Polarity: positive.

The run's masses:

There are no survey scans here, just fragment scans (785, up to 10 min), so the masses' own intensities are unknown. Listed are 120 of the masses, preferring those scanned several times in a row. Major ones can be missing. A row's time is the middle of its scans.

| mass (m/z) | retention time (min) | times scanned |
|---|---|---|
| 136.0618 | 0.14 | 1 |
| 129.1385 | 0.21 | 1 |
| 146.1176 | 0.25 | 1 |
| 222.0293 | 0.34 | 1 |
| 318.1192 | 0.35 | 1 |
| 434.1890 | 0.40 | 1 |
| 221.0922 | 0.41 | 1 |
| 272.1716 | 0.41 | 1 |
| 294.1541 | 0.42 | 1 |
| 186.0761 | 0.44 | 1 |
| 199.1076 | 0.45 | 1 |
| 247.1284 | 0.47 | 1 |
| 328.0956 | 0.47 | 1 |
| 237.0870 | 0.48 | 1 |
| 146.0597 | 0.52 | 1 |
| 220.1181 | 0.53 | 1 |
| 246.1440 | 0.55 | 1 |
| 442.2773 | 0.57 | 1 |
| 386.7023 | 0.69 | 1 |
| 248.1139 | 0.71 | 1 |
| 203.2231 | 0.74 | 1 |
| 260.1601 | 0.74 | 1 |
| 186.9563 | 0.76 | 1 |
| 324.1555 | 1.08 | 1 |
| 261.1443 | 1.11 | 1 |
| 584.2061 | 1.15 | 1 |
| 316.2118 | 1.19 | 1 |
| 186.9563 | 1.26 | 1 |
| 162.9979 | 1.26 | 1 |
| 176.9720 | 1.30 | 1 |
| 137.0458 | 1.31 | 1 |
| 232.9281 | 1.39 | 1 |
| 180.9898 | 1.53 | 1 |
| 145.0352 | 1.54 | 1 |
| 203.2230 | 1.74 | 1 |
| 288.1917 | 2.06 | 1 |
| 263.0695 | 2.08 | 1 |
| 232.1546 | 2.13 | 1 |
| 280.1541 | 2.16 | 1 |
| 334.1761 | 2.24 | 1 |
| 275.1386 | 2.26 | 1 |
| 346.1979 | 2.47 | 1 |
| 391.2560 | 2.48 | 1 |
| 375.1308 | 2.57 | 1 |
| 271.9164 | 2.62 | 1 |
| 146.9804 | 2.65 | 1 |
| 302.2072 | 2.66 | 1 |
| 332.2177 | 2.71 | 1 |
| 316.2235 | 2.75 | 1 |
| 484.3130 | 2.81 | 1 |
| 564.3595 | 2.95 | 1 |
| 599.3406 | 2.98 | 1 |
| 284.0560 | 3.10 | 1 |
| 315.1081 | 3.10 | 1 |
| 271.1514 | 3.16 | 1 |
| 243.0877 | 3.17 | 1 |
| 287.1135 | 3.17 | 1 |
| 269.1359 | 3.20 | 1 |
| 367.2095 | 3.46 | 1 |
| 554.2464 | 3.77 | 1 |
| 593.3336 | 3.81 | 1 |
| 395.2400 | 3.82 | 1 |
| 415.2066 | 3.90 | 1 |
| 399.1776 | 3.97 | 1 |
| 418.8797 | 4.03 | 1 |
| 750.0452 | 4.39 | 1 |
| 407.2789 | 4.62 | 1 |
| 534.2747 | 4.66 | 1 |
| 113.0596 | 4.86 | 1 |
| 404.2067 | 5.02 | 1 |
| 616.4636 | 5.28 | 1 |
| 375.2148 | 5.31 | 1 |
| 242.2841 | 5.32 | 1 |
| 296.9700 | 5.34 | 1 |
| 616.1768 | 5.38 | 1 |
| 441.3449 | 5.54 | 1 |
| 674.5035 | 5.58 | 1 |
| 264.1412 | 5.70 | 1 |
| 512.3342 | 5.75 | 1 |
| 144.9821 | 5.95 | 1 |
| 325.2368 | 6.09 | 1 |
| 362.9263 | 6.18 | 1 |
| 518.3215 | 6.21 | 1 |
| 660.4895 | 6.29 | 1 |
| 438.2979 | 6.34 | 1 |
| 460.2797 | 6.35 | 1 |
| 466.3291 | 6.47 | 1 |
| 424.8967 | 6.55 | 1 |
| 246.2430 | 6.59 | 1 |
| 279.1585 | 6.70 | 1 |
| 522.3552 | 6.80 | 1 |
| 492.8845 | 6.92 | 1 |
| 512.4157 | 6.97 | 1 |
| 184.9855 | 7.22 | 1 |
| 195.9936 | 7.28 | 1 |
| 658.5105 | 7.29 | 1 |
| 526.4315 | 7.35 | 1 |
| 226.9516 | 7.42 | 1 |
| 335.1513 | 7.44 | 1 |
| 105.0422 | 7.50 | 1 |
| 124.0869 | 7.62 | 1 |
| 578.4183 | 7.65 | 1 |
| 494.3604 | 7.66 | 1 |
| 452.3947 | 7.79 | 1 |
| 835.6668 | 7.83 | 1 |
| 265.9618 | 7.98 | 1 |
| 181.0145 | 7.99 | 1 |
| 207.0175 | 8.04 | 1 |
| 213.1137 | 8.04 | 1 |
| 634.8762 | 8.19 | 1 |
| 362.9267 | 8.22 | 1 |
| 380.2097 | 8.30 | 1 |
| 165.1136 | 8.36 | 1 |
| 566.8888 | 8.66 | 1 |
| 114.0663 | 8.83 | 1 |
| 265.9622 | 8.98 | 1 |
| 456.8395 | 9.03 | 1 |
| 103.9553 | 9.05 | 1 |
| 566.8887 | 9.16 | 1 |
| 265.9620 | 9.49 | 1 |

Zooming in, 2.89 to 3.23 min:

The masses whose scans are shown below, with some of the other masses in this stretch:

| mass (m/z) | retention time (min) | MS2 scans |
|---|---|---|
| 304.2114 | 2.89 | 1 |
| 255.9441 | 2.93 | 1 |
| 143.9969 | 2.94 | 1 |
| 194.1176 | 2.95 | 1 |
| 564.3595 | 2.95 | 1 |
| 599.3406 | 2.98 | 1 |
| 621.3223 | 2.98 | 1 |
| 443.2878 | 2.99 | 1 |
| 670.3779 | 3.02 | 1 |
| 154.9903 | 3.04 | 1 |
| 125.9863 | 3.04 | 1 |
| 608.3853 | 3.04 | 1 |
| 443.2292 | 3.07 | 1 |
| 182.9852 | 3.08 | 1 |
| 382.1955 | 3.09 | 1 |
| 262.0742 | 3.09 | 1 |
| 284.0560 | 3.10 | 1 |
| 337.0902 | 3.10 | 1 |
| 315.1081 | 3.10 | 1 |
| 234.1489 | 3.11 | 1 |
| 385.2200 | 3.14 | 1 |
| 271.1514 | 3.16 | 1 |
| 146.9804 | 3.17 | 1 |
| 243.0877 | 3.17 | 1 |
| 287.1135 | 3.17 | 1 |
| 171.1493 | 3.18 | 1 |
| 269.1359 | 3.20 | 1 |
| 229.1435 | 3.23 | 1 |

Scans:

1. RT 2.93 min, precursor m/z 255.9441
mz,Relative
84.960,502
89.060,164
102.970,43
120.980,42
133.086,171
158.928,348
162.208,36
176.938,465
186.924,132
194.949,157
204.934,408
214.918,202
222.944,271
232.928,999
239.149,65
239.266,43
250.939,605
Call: Reads as inorganic or metal-containing ion.

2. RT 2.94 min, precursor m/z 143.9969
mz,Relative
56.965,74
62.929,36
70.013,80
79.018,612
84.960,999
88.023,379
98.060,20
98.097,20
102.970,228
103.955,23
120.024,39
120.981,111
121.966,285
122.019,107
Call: Reads as inorganic or metal-containing ion. This scan alone may not settle the call.

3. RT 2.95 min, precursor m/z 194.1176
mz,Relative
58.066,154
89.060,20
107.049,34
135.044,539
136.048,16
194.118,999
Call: Tentatively (4-carboxyphenyl)methyl-trimethylazanium, C[N+](C)(C)Cc1ccc(C(=O)O)cc1 (C11H16NO2, [M]+).
Annotated peaks:
58.066 C3H8N+
107.049 C7H7O+
135.044 C8H7O2+
194.118 C11H16NO2+ precursor
Possible structures for C11H16NO2 [M]+ (probability):
(4-carboxyphenyl)methyl-trimethylazanium, C[N+](C)(C)Cc1ccc(C(=O)O)cc1: 0.58
(3-carboxyphenyl)methyl-trimethylazanium, C[N+](C)(C)Cc1cccc(C(=O)O)c1: 0.06
something else: 0.36

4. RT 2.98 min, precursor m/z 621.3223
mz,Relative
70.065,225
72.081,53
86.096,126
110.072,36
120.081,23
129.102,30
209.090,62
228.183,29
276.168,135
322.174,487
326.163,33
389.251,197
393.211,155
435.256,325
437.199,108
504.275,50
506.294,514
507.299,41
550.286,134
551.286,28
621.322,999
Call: Ion C27H46N6NaO9+, likely [M+Na]+ of C27H46N6O9; structure open. Class: Polypeptides.
Annotated peaks:
70.065 C4H8N+
72.081 C4H10N+
86.096 C5H12N+
110.072 C5H8N3+
120.081 C8H10N+
129.102 C6H13N2O+
209.090 C8H14N2NaO3+
276.168 C13H23N3NaO2+
322.174 C14H25N3NaO4+
437.199 C15H29N6O9+
506.294 C23H41N5NaO6+
621.322 C27H46N6NaO9+ precursor

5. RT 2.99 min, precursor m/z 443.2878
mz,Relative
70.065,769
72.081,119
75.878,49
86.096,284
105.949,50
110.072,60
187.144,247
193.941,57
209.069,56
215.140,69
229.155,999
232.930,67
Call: Ion C21H39N4O6+, likely [M+H]+ of C21H38N4O6; structure open.
Annotated peaks:
70.065 C4H8N+
72.081 C4H10N+
86.096 C5H12N+
110.072 C5H8N3+
187.144 C9H19N2O2+
215.140 C10H19N2O3+
229.155 C11H21N2O3+

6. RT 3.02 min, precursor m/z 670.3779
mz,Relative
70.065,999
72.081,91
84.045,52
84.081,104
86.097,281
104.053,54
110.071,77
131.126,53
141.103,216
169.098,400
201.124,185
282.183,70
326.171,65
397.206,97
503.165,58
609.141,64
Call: Ion C30H52N7O10+, likely [M+H]+ of C30H51N7O10; structure open.
Annotated peaks:
70.065 C4H8N+
72.081 C4H10N+
84.045 C4H6NO+
84.081 C5H10N+
86.097 C5H12N+
110.071 C5H8N3+
141.103 C7H13N2O+
169.098 C8H13N2O2+
201.124 C9H17N2O3+
326.171 C15H24N3O5+
397.206 C17H33O10+

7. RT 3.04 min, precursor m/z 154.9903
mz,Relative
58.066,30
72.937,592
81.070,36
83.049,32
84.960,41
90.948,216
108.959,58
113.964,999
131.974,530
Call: Reads as inorganic or metal-containing ion.

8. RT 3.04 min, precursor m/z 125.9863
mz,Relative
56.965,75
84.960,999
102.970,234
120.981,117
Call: Probably not a sample metabolite as such: calcium adduct ion, CaC3H4NO2+.

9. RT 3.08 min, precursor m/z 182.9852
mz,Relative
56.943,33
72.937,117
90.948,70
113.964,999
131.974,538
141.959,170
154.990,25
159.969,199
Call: Reads as inorganic or metal-containing ion.

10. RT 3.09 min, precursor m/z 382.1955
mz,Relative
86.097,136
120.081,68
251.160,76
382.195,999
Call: Ion C16H29N3NaO6+, likely [M+Na]+ of C16H29N3O6; structure open. Another ion of the same compound would help confirm this.
Annotated peaks:
86.097 C5H12N+
120.081 C8H10N+
251.160 C10H23N2O5+
382.195 C16H29N3NaO6+ precursor

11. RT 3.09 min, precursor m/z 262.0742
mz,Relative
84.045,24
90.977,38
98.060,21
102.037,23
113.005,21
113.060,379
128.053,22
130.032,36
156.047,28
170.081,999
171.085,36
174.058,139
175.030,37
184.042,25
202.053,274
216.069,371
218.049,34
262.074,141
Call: The ion is C10H16NO5S+. This scan alone may not settle the call.
Annotated peaks:
113.060 C6H9O2+
170.081 C8H12NO3+
174.058 C7H12NO2S+
202.053 C8H12NO3S+
216.069 C9H14NO3S+
262.074 C10H16NO5S+ precursor

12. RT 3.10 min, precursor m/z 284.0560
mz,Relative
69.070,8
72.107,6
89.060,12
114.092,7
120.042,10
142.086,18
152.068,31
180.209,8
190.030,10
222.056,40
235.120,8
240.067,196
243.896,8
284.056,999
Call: Ion C10H15NNaO5S+, likely [M+Na]+ of C10H15NO5S; structure open.
Annotated peaks:
89.060 C4H9O2+
120.042 C5H7NNaO+
142.086 C7H12NO2+
152.068 C6H11NNaO2+
190.030 C8H9NNaOS+
222.056 C9H13NNaO2S+
240.067 C9H15NNaO3S+
284.056 C10H15NNaO5S+ precursor

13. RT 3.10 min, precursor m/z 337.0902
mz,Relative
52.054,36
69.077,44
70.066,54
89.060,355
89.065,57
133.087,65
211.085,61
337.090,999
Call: Ion C15H14N4NaO4+, likely [M+Na]+ of C15H14N4O4; structure open. Another ion of the same compound would help confirm this.
Annotated peaks:
70.066 C4H8N+
211.085 C11H12N2NaO+
337.090 C15H14N4NaO4+ precursor

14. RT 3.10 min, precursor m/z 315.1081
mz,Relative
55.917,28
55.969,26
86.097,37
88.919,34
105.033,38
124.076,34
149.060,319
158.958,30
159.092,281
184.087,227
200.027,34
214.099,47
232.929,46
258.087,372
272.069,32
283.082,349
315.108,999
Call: Comes out with scan 13, and together they fit one molecule, C15H14N4O4, as [M+Na]+ there and [M+H]+ here. So this ion is probably C15H15N4O4+.
Annotated peaks:
105.033 C7H5O+
124.076 C7H10NO+
149.060 C9H9O2+
159.092 C10H11N2+
184.087 C11H10N3+
258.087 C13H12N3O3+
283.082 C14H11N4O3+
315.108 C15H15N4O4+ precursor

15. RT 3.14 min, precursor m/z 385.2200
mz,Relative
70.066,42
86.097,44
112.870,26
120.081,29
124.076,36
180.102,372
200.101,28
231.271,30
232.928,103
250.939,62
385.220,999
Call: Fragments with one fitting formula: 124.076 C7H10NO+, 120.081 C8H10N+, 86.097 C5H12N+, 70.066 C4H8N+. Formula: undetermined. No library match.

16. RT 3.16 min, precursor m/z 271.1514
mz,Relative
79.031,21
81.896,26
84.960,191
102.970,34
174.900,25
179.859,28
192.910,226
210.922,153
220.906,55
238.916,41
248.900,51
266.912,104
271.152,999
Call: Reads as inorganic or metal-containing ion.

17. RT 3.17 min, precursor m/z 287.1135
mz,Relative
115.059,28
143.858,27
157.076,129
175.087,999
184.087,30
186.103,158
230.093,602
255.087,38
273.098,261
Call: Ion C14H15N4O3+, likely [M+H]+ of C14H14N4O3; structure open.
Annotated peaks:
157.076 C10H9N2+
175.087 C10H11N2O+
186.103 C11H12N3+
230.093 C12H12N3O2+
273.098 C13H13N4O3+
Possible structures for C14H14N4O3 [M+H]+ (probability):
10-(methoxymethyl)-7,8-dimethylbenzo[g]pteridine-2,4-dione, COCn1c2nc(=O)[nH]c(=O)c-2nc2cc(C)c(C)cc21: 0.32
10-(2-hydroxyethyl)-7,8-dimethylbenzo[g]pteridine-2,4-dione, Cc1cc2nc3c(=O)[nH]c(=O)nc-3n(CCO)c2cc1C: 0.08
COCn1c(=O)nc(O)c2nc3cc(C)c(C)cc3nc21 (in silico): 0.04
Cc1cc2c(cc1C)[n+]([O-])c1c(=O)n(C)c(=O)nc-1n2C: 0.03
something else: 0.53

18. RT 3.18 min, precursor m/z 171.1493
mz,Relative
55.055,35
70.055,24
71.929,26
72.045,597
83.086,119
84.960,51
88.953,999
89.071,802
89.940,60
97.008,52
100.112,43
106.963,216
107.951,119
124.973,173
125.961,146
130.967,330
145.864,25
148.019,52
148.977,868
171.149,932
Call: Ion C9H19N2O+, likely [M+H]+ of C9H18N2O; structure open. Much of the strong signal is not assigned to this ion.

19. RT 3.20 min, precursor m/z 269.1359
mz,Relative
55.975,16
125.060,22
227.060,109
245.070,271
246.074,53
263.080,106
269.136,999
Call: Tentative composition C12H22NaO5+. Another ion of the same compound would help confirm this.

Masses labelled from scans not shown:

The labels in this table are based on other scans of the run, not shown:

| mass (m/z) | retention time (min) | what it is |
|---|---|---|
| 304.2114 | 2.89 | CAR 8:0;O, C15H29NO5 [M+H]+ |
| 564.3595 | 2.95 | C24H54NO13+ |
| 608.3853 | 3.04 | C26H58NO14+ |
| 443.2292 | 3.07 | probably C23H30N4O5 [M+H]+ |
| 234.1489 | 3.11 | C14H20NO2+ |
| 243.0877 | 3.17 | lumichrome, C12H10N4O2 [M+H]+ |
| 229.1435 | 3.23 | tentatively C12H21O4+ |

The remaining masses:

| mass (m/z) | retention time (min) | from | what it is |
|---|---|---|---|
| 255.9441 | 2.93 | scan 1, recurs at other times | probably an inorganic or metal-containing ion (perhaps background, or a peak's tail) |
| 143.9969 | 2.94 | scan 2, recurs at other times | probably an inorganic or metal-containing ion (perhaps background, or a peak's tail) |
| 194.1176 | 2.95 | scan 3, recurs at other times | tentatively (4-carboxyphenyl)methyl-trimethylazanium, C11H16NO2 [M]+, usually a lab contaminant (perhaps background, or a peak's tail) |
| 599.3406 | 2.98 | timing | probably [M+H]+ of the molecule that gives 621.3223 (C27H46N6O9) |
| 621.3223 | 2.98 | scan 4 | probably C27H46N6O9 [M+Na]+ |
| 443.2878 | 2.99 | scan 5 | probably C21H38N4O6 [M+H]+ |
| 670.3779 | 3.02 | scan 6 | probably C30H51N7O10 [M+H]+ |
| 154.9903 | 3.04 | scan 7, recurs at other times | probably an inorganic or metal-containing ion (perhaps background, or a peak's tail) |
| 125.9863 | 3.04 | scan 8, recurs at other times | probably a calcium adduct ion (perhaps background, or a peak's tail) |
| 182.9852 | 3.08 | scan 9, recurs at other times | probably an inorganic or metal-containing ion (perhaps background, or a peak's tail) |
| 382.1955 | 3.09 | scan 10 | probably C16H29N3O6 [M+Na]+ |
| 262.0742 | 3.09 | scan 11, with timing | probably [M+H]+ of the molecule that gives 284.0560 (C10H15NO5S) |
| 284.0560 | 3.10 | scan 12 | probably C10H15NO5S [M+Na]+ |
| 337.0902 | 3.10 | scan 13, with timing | probably [M+Na]+ of the molecule that gives 315.1081 (C15H14N4O4) |
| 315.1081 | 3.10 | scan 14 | probably C15H14N4O4 [M+H]+ |
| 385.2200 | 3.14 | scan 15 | unknown |
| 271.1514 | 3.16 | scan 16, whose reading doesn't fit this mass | unknown |
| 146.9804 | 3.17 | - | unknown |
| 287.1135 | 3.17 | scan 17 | probably C14H14N4O3 [M+H]+ |
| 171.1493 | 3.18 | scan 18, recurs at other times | probably C9H18N2O [M+H]+ (the spectrum may be mixed) (perhaps background, or a peak's tail) |
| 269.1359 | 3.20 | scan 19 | tentatively C12H22NaO5+ |

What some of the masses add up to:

- At 2.98 min, 2 masses probably come from one molecule, C27H46N6O9: 621.3223 [M+Na]+ and 599.3406 [M+H]+.
- At 3.10 min, 2 masses probably come from one molecule, C10H15NO5S: 284.0560 [M+Na]+ and 262.0742 [M+H]+.
- At 3.10 min, 2 masses probably come from one molecule, C15H14N4O4: 315.1081 [M+H]+ and 337.0902 [M+Na]+.